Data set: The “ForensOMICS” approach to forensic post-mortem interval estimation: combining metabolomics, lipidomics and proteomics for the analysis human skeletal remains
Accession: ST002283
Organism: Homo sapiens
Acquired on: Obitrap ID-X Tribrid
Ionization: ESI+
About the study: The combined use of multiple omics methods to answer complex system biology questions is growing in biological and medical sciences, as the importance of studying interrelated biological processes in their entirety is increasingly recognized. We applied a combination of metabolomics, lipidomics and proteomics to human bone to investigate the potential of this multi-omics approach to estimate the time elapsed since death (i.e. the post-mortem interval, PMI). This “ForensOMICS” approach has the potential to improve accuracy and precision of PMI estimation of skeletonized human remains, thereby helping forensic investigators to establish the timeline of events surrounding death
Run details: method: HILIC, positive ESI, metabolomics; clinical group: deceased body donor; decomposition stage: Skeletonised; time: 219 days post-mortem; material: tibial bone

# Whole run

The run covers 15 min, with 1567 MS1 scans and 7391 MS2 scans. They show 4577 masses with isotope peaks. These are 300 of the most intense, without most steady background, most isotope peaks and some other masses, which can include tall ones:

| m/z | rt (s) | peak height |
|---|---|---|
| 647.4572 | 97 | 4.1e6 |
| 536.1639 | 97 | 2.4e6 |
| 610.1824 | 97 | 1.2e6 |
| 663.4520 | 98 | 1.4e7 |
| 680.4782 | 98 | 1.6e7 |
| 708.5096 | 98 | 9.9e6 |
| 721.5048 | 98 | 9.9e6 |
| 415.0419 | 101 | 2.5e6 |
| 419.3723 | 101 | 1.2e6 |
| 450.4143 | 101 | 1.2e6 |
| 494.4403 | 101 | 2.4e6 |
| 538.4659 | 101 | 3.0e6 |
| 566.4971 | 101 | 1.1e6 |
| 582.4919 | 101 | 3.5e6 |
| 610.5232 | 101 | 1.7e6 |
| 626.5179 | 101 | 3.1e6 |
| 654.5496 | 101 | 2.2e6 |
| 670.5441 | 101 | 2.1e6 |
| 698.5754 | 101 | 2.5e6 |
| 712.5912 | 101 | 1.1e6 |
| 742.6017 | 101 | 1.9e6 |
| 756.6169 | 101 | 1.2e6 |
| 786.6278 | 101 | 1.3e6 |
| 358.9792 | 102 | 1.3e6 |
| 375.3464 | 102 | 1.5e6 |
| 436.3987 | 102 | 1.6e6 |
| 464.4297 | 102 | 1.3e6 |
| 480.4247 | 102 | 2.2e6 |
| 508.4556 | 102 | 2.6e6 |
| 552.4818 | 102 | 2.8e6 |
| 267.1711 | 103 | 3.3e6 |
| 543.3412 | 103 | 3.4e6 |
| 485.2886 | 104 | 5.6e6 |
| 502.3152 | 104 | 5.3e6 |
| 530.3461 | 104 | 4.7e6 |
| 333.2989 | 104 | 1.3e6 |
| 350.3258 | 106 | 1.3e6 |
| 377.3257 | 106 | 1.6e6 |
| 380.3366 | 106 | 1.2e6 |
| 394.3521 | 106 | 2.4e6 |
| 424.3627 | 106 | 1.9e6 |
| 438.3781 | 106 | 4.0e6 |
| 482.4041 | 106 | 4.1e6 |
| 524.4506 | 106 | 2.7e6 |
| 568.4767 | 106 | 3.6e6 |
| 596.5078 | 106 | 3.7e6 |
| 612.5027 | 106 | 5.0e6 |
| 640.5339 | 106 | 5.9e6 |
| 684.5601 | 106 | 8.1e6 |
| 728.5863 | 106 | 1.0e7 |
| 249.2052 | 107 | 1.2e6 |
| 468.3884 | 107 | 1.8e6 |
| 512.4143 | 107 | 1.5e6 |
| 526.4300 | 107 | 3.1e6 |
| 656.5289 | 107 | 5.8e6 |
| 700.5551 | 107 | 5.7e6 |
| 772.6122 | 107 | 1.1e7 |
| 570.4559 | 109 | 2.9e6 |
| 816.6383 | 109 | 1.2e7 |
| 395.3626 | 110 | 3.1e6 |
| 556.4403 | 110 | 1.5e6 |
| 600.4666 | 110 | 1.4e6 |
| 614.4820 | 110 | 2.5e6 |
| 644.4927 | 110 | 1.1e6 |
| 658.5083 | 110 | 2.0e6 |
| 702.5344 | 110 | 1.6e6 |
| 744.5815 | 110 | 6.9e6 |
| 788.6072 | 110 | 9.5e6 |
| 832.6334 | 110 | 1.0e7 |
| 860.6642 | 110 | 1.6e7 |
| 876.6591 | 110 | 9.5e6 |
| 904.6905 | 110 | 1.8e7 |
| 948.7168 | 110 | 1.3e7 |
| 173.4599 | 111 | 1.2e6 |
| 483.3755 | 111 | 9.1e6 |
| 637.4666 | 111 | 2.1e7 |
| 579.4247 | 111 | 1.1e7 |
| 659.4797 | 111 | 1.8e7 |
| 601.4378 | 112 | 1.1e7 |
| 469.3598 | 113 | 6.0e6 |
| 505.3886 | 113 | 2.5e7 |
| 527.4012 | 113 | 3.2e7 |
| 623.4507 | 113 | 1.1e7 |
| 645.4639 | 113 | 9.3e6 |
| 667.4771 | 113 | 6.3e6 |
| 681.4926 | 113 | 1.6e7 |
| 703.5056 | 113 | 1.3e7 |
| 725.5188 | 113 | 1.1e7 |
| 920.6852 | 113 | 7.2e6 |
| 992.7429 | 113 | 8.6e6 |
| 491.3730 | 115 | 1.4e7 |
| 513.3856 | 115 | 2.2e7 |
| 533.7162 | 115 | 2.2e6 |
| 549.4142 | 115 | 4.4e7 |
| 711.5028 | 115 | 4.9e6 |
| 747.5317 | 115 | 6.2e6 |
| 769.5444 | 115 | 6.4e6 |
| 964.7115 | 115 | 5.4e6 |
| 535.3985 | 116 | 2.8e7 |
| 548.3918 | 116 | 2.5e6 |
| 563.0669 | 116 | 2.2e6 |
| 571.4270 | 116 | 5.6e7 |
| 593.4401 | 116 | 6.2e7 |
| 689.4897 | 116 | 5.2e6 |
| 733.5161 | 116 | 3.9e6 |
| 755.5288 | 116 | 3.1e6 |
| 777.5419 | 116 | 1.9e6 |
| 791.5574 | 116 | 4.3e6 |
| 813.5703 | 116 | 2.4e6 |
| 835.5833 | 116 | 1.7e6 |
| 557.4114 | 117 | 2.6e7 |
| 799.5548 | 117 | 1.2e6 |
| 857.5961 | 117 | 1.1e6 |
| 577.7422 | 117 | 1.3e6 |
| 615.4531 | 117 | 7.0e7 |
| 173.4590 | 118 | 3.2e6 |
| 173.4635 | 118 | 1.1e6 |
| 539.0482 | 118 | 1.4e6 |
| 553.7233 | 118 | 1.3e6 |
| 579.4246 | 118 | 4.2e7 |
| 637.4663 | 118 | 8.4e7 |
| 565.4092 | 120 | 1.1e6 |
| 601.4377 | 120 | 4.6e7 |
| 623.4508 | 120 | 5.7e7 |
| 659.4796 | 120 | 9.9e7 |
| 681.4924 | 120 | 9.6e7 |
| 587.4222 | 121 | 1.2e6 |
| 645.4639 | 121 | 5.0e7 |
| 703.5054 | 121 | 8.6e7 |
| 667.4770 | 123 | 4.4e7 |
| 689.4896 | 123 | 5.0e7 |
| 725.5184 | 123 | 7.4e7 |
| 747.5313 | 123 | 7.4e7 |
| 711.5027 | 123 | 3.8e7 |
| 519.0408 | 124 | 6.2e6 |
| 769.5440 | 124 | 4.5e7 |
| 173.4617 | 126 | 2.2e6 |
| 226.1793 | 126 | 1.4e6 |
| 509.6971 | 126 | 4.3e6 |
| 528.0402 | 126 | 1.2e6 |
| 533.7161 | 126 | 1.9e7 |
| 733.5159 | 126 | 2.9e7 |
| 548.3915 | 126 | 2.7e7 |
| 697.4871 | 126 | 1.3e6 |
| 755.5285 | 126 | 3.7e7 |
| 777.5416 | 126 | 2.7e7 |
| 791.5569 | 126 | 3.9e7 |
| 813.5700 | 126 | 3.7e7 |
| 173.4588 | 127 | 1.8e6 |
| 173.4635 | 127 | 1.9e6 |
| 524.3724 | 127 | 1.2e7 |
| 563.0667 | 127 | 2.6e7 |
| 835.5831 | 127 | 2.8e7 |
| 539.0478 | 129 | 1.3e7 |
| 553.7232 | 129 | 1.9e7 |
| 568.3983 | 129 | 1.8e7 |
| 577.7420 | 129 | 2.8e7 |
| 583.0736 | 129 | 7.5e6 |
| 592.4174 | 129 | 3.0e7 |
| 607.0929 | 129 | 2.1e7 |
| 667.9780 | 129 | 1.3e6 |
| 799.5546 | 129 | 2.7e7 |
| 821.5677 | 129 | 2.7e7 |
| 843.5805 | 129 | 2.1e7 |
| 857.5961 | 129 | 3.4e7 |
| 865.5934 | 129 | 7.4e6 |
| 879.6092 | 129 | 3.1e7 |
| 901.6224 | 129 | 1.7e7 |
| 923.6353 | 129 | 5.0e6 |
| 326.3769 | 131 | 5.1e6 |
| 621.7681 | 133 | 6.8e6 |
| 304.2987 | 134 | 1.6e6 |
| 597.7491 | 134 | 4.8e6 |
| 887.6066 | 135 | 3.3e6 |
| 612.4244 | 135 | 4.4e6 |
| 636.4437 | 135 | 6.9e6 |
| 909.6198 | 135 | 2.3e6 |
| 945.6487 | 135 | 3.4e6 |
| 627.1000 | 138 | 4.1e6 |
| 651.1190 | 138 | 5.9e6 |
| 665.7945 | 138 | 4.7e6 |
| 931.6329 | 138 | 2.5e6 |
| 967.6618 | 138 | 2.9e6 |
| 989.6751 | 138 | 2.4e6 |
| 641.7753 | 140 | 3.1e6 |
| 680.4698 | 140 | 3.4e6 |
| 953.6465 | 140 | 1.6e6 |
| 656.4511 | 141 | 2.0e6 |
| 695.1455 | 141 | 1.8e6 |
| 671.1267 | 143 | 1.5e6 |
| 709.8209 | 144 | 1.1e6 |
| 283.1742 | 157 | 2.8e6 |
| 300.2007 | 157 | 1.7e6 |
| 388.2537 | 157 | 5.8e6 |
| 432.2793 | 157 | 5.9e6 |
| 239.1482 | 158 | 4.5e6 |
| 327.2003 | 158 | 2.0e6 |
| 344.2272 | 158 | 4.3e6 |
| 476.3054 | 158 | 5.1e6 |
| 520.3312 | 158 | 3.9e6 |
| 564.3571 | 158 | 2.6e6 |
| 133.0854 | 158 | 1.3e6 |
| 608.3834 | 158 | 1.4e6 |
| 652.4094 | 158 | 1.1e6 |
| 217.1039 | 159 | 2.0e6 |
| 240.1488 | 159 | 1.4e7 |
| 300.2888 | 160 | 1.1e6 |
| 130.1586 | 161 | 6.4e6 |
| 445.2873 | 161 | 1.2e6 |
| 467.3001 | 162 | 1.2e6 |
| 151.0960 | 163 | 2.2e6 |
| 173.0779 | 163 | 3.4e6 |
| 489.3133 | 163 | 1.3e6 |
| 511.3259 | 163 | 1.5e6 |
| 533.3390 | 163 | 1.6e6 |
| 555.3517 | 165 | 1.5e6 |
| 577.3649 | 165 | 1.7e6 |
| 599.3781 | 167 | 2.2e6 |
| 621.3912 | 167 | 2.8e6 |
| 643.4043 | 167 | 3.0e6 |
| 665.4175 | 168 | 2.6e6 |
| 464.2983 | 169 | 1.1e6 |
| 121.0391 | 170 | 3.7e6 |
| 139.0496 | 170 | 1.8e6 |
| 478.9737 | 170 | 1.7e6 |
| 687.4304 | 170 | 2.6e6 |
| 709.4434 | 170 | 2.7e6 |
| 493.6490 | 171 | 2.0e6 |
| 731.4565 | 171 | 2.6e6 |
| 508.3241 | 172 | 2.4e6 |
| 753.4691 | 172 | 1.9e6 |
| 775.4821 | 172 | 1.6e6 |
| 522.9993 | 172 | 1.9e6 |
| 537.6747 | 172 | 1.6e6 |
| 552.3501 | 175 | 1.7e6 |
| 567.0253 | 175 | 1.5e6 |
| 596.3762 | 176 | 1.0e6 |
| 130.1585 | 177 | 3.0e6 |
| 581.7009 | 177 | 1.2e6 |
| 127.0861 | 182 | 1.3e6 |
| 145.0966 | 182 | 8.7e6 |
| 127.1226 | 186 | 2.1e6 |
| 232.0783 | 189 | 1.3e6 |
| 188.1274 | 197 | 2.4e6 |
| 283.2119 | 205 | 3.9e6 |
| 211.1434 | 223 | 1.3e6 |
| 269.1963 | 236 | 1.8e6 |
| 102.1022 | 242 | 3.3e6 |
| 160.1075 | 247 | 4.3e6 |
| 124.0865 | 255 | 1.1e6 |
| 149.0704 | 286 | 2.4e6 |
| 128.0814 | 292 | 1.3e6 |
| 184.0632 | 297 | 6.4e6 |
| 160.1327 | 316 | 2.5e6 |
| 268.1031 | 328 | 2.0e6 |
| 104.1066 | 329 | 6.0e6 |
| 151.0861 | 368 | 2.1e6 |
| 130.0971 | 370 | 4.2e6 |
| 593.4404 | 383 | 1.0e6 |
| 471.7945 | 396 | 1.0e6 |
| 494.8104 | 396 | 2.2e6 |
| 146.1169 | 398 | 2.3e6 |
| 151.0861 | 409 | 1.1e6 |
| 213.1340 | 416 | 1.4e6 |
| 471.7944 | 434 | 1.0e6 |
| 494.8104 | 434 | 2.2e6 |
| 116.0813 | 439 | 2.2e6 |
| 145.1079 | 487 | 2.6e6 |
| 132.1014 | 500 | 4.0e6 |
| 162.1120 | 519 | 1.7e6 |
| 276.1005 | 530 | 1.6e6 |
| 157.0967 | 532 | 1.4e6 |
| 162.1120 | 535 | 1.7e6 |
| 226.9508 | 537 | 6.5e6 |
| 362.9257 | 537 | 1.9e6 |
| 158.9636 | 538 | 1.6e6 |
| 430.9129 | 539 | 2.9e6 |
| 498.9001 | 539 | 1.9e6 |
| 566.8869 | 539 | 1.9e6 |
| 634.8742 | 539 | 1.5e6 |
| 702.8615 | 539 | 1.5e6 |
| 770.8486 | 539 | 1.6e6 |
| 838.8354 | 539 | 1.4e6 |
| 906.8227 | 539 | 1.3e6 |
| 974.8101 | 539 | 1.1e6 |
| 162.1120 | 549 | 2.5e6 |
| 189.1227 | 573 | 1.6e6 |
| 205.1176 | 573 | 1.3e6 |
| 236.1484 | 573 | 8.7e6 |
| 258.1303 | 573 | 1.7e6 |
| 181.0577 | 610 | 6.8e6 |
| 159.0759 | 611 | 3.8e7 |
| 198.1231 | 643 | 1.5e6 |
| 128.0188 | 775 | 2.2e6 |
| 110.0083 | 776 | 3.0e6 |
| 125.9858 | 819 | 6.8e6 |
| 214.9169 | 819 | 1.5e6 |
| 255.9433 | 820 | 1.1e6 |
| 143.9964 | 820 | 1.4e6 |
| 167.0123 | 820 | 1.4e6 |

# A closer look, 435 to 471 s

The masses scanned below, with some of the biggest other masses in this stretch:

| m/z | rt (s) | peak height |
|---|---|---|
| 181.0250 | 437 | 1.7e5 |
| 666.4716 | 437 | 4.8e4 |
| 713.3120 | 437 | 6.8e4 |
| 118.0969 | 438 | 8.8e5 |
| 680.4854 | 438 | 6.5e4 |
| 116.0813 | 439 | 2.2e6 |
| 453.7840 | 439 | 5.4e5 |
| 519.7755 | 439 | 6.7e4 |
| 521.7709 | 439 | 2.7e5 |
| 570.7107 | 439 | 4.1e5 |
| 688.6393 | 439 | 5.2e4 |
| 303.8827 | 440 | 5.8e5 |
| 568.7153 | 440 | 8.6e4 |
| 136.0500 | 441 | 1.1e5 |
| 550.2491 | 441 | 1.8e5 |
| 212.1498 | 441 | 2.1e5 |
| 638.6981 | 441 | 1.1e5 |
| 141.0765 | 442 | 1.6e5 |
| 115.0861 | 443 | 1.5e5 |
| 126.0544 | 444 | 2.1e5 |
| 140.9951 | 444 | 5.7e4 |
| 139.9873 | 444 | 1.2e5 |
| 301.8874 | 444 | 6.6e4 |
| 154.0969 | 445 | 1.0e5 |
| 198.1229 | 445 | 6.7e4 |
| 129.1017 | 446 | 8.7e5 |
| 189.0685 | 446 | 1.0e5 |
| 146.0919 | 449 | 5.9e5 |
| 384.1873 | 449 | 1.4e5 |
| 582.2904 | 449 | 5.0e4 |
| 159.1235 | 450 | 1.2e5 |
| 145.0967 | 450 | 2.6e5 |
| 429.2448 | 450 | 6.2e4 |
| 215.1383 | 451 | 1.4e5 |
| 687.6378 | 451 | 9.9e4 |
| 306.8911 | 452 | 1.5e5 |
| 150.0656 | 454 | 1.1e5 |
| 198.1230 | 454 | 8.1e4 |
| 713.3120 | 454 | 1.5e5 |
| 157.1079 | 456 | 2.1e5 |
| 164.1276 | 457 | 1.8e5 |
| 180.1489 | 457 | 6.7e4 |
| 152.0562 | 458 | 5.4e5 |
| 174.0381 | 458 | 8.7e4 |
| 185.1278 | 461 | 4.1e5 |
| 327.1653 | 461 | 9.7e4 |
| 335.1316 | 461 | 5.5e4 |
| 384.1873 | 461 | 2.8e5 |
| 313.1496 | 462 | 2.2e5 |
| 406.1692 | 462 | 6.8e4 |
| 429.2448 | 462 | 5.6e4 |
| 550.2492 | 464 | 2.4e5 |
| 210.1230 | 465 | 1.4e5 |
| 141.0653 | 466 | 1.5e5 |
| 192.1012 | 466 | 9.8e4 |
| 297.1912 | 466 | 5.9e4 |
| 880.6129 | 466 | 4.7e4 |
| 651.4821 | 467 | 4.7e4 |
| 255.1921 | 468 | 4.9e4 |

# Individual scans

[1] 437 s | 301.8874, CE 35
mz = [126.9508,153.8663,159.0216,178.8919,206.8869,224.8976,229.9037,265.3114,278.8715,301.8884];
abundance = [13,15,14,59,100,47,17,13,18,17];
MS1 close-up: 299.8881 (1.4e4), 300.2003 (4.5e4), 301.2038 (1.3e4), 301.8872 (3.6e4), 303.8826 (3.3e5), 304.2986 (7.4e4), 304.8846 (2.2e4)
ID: Likely inorganic or metal-containing ion. Confidence 0.80.

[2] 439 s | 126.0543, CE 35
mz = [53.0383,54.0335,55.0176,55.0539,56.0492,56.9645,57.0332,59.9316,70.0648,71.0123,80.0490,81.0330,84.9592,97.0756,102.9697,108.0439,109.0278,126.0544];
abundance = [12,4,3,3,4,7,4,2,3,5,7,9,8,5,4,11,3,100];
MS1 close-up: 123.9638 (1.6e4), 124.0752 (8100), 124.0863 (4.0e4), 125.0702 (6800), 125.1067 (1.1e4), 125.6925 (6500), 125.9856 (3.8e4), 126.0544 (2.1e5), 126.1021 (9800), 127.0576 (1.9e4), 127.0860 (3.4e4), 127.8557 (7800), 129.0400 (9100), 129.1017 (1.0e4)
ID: The ion is C6H8NO2+. Confidence 1.00.
Peaks: 53.0383: C4H5+ loss of C2H3NO2 | 54.0335: C3H4N+ loss of C3H4O2 | 55.0176: C3H3O+ loss of C3H5NO | 55.0539: C4H7+ loss of C2HNO2 | 56.0492: C3H6N+ loss of C3H2O2 | 57.0332: C3H5O+ loss of C3H3NO | 70.0648: C4H8N+ loss of C2O2 | 71.0123: C3H3O2+ loss of C3H5N | 80.0490: C5H6N+ loss of CH2O2 | 81.0330: C5H5O+ loss of CH3NO | 108.0439: C6H6NO+ loss of H2O | 109.0278: C6H5O2+ loss of NH3 | 126.0544: C6H8NO2+ precursor

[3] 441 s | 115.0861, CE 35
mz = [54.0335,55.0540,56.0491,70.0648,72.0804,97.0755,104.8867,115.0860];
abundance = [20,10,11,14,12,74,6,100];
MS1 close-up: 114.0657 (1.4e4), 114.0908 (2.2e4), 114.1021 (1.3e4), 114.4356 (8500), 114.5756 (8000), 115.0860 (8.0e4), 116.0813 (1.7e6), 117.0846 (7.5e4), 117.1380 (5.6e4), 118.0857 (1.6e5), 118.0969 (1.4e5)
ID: Ion C5H11N2O+, likely [M+H]+ of C5H10N2O; structure open. Confidence 0.93.
Peaks: 54.0335: C3H4N+ loss of C2H7NO | 55.0540: C4H7+ loss of CH4N2O | 56.0491: C3H6N+ loss of C2H5NO | 70.0648: C4H8N+ loss of CH3NO | 72.0804: C4H10N+ loss of HNCO | 97.0755: C5H9N2+ loss of H2O | 115.0860: C5H11N2O+ precursor

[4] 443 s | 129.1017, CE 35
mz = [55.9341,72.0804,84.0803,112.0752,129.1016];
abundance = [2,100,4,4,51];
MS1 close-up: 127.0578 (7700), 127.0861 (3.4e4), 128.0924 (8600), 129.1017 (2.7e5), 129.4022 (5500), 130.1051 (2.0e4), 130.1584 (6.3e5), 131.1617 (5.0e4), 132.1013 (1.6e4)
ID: Ion C6H13N2O+, likely [M+H]+ of C6H12N2O; structure open. Confidence 0.98.
Peaks: 72.0804: C4H10N+ loss of C2H3NO | 129.1016: C6H13N2O+ precursor
Ranked candidates for C6H12N2O [M+H]+: 2-amino-1-pyrrolidin-1-ylethanone, NCC(=O)N1CCCC1: 0.32 | not listed: 0.68

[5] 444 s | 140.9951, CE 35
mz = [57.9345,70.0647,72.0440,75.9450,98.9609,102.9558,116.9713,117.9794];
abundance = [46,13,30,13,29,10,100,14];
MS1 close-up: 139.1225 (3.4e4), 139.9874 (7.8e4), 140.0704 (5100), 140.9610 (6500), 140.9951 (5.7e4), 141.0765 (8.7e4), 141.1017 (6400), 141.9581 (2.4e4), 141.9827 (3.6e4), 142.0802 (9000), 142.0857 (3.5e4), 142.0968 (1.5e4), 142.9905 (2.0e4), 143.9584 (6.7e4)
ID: Likely inorganic or metal-containing ion. Confidence 0.80. The spectrum may be mixed.

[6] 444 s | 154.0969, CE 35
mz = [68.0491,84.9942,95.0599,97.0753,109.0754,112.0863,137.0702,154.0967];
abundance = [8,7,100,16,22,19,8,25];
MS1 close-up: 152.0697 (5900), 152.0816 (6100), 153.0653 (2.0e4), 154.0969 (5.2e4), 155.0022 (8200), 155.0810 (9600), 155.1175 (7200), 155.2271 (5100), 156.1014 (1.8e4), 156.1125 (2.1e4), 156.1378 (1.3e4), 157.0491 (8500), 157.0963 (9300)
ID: The ion is C7H12N3O+. Confidence 1.00.
Peaks: 68.0491: C4H6N+ loss of C3H6N2O | 95.0599: C5H7N2+ loss of C2H5NO | 97.0753: C5H9N2+ loss of C2H3NO | 109.0754: C6H9N2+ loss of CH3NO | 112.0863: C5H10N3+ loss of C2H2O | 137.0702: C7H9N2O+ loss of NH3 | 154.0967: C7H12N3O+ precursor

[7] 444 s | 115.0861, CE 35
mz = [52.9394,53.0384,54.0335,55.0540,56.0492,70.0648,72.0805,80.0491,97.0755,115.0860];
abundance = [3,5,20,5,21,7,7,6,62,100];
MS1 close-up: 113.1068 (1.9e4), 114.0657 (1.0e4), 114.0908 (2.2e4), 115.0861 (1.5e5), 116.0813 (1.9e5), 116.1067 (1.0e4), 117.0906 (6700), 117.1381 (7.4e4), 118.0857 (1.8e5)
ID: Ion C5H11N2O+, likely [M+H]+ of C5H10N2O; structure open. Confidence 0.94.
Peaks: 53.0384: C4H5+ loss of CH6N2O | 54.0335: C3H4N+ loss of C2H7NO | 55.0540: C4H7+ loss of CH4N2O | 56.0492: C3H6N+ loss of C2H5NO | 70.0648: C4H8N+ loss of CH3NO | 72.0805: C4H10N+ loss of HNCO | 80.0491: C5H6N+ loss of H2O + NH3 | 97.0755: C5H9N2+ loss of H2O | 115.0860: C5H11N2O+ precursor
Ranked candidates for C5H10N2O [M+H]+: (5-methyl-4,5-dihydro-1H-imidazol-4-yl)methanol, CC1NC=NC1CO: 0.04 | 5-(hydroxyamino)pentanenitrile, N#CCCCCNO: 0.03 | 3-(2-hydroxyethylamino)propanenitrile, N#CCCNCCO: 0.03 | not listed: 0.90

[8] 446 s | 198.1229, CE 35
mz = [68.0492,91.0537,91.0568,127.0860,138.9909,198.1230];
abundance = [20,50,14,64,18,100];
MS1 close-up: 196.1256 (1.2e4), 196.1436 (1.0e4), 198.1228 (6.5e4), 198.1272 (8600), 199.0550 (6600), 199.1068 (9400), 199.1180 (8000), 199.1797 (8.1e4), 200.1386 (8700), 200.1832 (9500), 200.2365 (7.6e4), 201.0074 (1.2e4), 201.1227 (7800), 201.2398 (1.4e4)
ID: Tentative composition C9H16N3O2+. Confidence 0.88.
Peaks: 68.0492: C4H6N+ | 91.0537: C7H7+ | 127.0860: C6H11N2O+ loss of C3H5NO | 198.1230: C9H16N3O2+ precursor

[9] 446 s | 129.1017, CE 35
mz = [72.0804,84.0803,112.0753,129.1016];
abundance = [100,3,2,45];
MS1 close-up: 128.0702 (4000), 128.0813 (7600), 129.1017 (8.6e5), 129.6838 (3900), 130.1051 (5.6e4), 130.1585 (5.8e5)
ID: Ion C6H13N2O+, likely [M+H]+ of C6H12N2O; structure open. Confidence 0.98.
Peaks: 72.0804: C4H10N+ loss of C2H3NO | 129.1016: C6H13N2O+ precursor
Ranked candidates for C6H12N2O [M+H]+: 2-amino-1-pyrrolidin-1-ylethanone, NCC(=O)N1CCCC1: 0.32 | not listed: 0.68

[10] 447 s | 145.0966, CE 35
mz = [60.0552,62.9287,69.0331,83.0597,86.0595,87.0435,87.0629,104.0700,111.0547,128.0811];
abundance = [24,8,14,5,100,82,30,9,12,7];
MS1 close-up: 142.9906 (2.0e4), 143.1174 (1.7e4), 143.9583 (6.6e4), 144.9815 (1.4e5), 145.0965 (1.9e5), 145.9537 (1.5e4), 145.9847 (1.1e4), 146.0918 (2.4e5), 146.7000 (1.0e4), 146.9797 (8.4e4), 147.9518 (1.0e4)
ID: Ion C6H13N2O2+, likely [M+H]+ of C6H12N2O2; structure open. Confidence 0.93.
Peaks: 69.0331: C4H5O+ loss of C2H8N2O | 83.0597: C4H7N2+ loss of C2H6O2 | 86.0595: C4H8NO+ loss of C2H5NO | 87.0435: C4H7O2+ loss of C2H6N2 | 104.0700: C4H10NO2+ loss of C2H3N | 111.0547: C5H7N2O+
Ranked candidates for C6H12N2O2 [M+H]+: CC(N)=NCCCC(=O)O (in silico): 0.22 | not listed: 0.78

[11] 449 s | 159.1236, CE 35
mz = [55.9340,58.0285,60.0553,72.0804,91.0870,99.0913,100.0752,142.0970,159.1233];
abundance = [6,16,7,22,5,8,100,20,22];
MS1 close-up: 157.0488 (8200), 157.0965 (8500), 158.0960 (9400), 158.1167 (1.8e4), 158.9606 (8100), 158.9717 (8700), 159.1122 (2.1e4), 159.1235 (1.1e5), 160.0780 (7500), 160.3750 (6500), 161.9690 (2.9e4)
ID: Ion C6H15N4O+, likely [M+H]+ of C6H14N4O; structure open. Confidence 0.98. Class: Carboxylic acids and derivatives.
Peaks: 58.0285: C2H4NO+ | 72.0804: C4H10N+ loss of C2H5N3O | 91.0870: C3H11N2O+ loss of C3H4N2 | 99.0913: C5H11N2+ loss of CH4N2O | 100.0752: C5H10NO+ loss of CH5N3 | 142.0970: C6H12N3O+ loss of NH3 | 159.1233: C6H15N4O+ precursor
Ranked candidates for C6H14N4O [M+H]+: N-[4-(diaminomethylideneamino)butyl]formamide, N=C(N)NCCCCNC=O (in silico): 0.16 | N=COCCCCNC(=N)N (in silico): 0.03 | not listed: 0.81

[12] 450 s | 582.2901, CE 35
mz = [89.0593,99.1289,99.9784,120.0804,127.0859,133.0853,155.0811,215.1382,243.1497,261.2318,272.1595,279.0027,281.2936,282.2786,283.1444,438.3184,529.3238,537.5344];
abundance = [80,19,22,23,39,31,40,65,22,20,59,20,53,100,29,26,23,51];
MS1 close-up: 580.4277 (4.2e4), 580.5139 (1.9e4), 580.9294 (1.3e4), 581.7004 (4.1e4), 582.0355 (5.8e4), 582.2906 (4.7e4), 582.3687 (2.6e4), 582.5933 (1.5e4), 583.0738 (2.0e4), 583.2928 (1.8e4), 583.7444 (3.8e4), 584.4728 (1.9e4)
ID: Ion C30H40N5O7+, likely [M+H]+ of C30H39N5O7; structure open. Confidence 0.95. The spectrum may be mixed.
Peaks: 99.9784: C3O4+• | 120.0804: C8H10N+ | 127.0859: C6H11N2O+ | 155.0811: C7H11N2O2+ | 215.1382: C10H19N2O3+ | 261.2318: C17H29N2+ | 272.1595: C12H22N3O4+

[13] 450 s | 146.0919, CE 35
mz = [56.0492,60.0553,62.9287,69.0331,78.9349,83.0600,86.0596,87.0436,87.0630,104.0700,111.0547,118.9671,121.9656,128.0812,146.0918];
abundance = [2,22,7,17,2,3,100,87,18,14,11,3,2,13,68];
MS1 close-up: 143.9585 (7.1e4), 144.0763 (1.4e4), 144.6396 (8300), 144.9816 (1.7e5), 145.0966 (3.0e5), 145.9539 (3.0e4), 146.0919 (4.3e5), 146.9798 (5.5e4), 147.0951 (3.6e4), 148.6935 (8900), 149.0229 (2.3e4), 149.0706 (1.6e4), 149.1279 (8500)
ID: Ion C5H12N3O2+, likely [M+H]+ of C5H11N3O2; structure open. Confidence 0.99.
Peaks: 69.0331: C4H5O+ loss of CH7N3O | 86.0596: C4H8NO+ loss of CH4N2O | 87.0436: C4H7O2+ loss of CH5N3 | 104.0700: C4H10NO2+ loss of CH2N2 | 111.0547: C5H7N2O+ loss of H2O + NH3 | 128.0812: C5H10N3O+ loss of H2O | 146.0918: C5H12N3O2+ precursor
Ranked candidates for C5H11N3O2 [M+H]+: 4-guanidinobutanoic acid, NC(N)=NCCCC(=O)O: 0.40 | 4-(hydrazinylmethylideneamino)butanoic acid, NN=CNCCCC(=O)O: 0.09 | not listed: 0.51

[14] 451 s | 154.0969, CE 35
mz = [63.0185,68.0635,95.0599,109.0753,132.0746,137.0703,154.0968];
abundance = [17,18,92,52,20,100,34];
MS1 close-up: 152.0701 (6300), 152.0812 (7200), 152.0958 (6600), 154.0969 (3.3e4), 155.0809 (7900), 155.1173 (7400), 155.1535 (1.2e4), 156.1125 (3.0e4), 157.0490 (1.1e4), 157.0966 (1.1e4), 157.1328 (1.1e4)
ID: Ion C7H12N3O+, likely [M+H]+ of C7H11N3O; structure open. Confidence 0.95.
Peaks: 95.0599: C5H7N2+ loss of C2H5NO | 109.0753: C6H9N2+ loss of CH3NO | 137.0703: C7H9N2O+ loss of NH3 | 154.0968: C7H12N3O+ precursor

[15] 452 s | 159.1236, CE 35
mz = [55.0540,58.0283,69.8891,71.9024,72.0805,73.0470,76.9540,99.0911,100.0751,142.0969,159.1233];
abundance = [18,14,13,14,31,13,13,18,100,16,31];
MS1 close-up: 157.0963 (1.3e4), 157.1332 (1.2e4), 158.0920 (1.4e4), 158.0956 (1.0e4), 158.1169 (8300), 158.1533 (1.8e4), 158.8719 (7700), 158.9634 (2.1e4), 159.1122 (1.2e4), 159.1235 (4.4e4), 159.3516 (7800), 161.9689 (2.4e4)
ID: Ion C6H15N4O+, likely [M+H]+ of C6H14N4O; structure open. Confidence 0.96.
Peaks: 55.0540: C4H7+ | 58.0283: C2H4NO+ | 72.0805: C4H10N+ loss of C2H5N3O | 99.0911: C5H11N2+ loss of CH4N2O | 100.0751: C5H10NO+ loss of CH5N3 | 142.0969: C6H12N3O+ loss of NH3 | 159.1233: C6H15N4O+ precursor
Ranked candidates for C6H14N4O [M+H]+: N-[4-(diaminomethylideneamino)butyl]formamide, N=C(N)NCCCCNC=O (in silico): 0.16 | N=COCCCCNC(=N)N (in silico): 0.03 | not listed: 0.81

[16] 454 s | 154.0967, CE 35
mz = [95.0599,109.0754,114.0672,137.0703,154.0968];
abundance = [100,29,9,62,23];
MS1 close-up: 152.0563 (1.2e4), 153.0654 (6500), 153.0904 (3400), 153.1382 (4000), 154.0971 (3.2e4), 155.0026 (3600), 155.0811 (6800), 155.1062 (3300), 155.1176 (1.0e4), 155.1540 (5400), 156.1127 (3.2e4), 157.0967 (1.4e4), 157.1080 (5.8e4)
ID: Ion C7H12N3O+, likely [M+H]+ of C7H11N3O; structure open. Confidence 0.96.
Peaks: 95.0599: C5H7N2+ loss of C2H5NO | 109.0754: C6H9N2+ loss of CH3NO | 137.0703: C7H9N2O+ loss of NH3 | 154.0968: C7H12N3O+ precursor

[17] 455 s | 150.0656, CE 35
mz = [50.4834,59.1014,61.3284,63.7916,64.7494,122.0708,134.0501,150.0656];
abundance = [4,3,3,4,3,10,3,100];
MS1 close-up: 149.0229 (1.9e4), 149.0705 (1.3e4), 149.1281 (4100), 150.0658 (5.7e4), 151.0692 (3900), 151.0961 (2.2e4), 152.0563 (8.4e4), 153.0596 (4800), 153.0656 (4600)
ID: Tentative composition C7H8N3O+. A better scan would help confirm this.

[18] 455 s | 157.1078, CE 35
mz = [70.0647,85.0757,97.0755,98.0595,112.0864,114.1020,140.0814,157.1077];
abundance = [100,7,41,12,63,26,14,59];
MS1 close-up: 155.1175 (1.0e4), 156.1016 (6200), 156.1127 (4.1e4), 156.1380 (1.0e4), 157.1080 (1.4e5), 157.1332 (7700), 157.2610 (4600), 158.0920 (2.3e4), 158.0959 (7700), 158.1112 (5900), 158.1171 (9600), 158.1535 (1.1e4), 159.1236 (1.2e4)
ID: The ion is C6H13N4O+. Confidence 1.00.
Peaks: 70.0647: C4H8N+ loss of C2H5N3O | 85.0757: C4H9N2+ loss of C2H4N2O | 97.0755: C5H9N2+ loss of CH4N2O | 98.0595: C5H8NO+ loss of CH5N3 | 112.0864: C5H10N3+ loss of CH3NO | 114.1020: C5H12N3+ loss of HNCO | 140.0814: C6H10N3O+ loss of NH3 | 157.1077: C6H13N4O+ precursor

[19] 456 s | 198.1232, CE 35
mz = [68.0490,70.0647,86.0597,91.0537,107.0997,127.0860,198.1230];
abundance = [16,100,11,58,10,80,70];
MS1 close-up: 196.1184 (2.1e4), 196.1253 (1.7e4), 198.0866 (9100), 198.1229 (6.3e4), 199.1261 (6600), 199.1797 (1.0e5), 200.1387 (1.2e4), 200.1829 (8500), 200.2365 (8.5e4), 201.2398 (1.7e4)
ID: The ion is C9H16N3O2+. Confidence 0.97.
Peaks: 68.0490: C4H6N+ | 70.0647: C4H8N+ | 86.0597: C4H8NO+ | 91.0537: C7H7+ | 127.0860: C6H11N2O+ loss of C3H5NO | 198.1230: C9H16N3O2+ precursor

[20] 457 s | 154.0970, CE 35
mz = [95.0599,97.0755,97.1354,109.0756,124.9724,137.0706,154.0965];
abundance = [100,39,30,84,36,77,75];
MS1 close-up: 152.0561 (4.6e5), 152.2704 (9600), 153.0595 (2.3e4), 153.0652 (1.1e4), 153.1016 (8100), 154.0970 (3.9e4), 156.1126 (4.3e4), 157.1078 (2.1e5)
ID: Ion C7H12N3O+, likely [M+H]+ of C7H11N3O; structure open. Confidence 0.93.
Peaks: 95.0599: C5H7N2+ loss of C2H5NO | 97.0755: C5H9N2+ loss of C2H3NO | 109.0756: C6H9N2+ loss of CH3NO | 137.0706: C7H9N2O+ loss of NH3 | 154.0965: C7H12N3O+ precursor

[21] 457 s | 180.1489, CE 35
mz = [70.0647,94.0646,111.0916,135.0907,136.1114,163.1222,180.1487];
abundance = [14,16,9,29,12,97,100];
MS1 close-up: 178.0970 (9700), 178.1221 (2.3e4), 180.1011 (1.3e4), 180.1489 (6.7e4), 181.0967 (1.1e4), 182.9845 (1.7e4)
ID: The ion is C10H18N3+. Confidence 1.00.
Peaks: 70.0647: C4H8N+ | 94.0646: C6H8N+ loss of C4H10N2 | 111.0916: C6H11N2+ loss of C4H7N | 135.0907: C8H11N2+ loss of C2H7N | 136.1114: C9H14N+ loss of CH4N2 | 163.1222: C10H15N2+ loss of NH3 | 180.1487: C10H18N3+ precursor

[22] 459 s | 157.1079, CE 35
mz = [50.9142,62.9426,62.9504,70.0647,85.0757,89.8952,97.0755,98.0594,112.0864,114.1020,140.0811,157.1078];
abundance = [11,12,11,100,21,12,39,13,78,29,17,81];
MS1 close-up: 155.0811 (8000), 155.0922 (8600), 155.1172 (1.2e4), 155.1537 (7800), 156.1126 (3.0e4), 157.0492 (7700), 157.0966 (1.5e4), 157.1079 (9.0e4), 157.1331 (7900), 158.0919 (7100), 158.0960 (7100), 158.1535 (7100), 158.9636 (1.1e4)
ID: The ion is C6H13N4O+. Confidence 1.00.
Peaks: 70.0647: C4H8N+ loss of C2H5N3O | 85.0757: C4H9N2+ loss of C2H4N2O | 97.0755: C5H9N2+ loss of CH4N2O | 98.0594: C5H8NO+ loss of CH5N3 | 112.0864: C5H10N3+ loss of CH3NO | 114.1020: C5H12N3+ loss of HNCO | 140.0811: C6H10N3O+ loss of NH3 | 157.1078: C6H13N4O+ precursor

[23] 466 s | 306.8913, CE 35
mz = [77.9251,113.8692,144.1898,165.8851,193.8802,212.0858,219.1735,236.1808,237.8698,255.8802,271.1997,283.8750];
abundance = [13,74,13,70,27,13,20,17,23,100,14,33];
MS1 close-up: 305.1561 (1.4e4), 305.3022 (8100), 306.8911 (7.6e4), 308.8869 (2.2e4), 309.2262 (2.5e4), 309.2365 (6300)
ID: Likely inorganic or metal-containing ion. Confidence 0.80.

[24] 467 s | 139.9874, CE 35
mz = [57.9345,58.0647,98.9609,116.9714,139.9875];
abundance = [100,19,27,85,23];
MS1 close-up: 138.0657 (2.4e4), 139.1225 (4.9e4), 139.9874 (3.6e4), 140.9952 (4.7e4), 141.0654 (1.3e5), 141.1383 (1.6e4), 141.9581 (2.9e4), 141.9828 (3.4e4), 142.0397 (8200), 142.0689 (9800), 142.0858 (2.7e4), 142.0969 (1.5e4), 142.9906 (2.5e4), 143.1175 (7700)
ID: Likely inorganic or metal-containing ion. Confidence 0.80.

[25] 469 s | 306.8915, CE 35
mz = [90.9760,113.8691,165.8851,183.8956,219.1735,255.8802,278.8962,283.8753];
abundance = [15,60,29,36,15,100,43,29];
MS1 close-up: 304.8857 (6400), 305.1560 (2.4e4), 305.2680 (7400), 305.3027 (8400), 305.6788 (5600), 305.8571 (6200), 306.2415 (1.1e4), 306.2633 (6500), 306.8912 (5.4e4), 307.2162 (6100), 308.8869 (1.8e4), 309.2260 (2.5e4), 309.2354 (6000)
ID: Likely inorganic or metal-containing ion. Confidence 0.80.

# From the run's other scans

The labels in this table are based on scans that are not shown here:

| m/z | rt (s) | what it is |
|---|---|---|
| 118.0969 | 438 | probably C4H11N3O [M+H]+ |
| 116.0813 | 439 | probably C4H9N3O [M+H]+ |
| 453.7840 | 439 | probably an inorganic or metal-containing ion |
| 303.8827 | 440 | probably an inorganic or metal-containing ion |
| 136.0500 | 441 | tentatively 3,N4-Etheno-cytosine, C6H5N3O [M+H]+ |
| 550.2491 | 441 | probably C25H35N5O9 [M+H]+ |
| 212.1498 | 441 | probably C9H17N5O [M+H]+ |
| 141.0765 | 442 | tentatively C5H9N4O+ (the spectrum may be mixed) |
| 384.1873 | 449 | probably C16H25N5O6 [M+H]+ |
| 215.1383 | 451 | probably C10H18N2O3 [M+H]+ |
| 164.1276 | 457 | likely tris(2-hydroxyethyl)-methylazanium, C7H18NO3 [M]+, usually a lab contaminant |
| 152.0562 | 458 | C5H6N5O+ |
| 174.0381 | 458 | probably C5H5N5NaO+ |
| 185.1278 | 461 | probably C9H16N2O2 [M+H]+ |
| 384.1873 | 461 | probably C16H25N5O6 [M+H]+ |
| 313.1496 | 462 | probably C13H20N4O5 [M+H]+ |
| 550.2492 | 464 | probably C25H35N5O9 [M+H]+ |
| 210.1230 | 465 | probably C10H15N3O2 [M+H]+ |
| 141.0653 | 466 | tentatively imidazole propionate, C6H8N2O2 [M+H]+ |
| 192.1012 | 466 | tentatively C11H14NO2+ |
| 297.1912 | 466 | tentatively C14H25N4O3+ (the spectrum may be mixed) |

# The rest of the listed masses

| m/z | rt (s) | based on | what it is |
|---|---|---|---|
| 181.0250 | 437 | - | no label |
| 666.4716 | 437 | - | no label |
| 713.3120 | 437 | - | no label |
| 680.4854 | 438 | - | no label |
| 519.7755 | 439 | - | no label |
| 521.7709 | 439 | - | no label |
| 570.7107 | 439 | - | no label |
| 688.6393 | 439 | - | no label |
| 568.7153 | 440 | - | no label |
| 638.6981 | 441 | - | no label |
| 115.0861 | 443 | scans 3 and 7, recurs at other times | probably C5H10N2O [M+H]+ (perhaps background, or a peak's tail) |
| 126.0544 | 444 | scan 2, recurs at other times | C6H8NO2+ (perhaps background, or a peak's tail) |
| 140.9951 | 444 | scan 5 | probably an inorganic or metal-containing ion |
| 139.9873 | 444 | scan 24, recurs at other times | probably an inorganic or metal-containing ion (perhaps background, or a peak's tail) |
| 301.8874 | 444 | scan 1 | probably an inorganic or metal-containing ion |
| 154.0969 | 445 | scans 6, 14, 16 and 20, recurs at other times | probably C7H11N3O [M+H]+ (perhaps background, or a peak's tail) |
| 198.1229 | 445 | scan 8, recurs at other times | tentatively C9H16N3O2+ (perhaps background, or a peak's tail) |
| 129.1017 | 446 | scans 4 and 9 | probably C6H12N2O [M+H]+ |
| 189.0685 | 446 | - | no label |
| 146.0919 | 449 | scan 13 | probably C5H11N3O2 [M+H]+ |
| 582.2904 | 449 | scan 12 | probably C30H39N5O7 [M+H]+ (the spectrum may be mixed) |
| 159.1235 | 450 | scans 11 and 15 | probably C6H14N4O [M+H]+ |
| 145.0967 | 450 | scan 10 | probably C6H12N2O2 [M+H]+ |
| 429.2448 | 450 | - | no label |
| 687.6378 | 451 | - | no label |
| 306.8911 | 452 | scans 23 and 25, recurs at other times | probably an inorganic or metal-containing ion (perhaps background, or a peak's tail) |
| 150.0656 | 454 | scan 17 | tentatively C7H8N3O+ |
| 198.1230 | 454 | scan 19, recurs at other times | C9H16N3O2+ (perhaps background, or a peak's tail) |
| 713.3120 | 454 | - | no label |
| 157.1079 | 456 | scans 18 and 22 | C6H13N4O+ |
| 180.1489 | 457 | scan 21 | C10H18N3+ |
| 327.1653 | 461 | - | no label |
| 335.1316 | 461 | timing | probably [M+Na]+ of the molecule that gives 313.1496 (C13H20N4O5) |
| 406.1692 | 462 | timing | probably [M+Na]+ of the molecule that gives 384.1873 (C16H25N5O6) |
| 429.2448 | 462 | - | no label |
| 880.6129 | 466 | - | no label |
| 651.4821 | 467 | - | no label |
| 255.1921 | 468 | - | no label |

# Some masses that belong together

- At 461 s, 2 masses probably come from one molecule, C16H25N5O6: 384.1873 [M+H]+ and 406.1692 [M+Na]+.
- At 462 s, 2 masses probably come from one molecule, C13H20N4O5: 313.1496 [M+H]+ and 335.1316 [M+Na]+.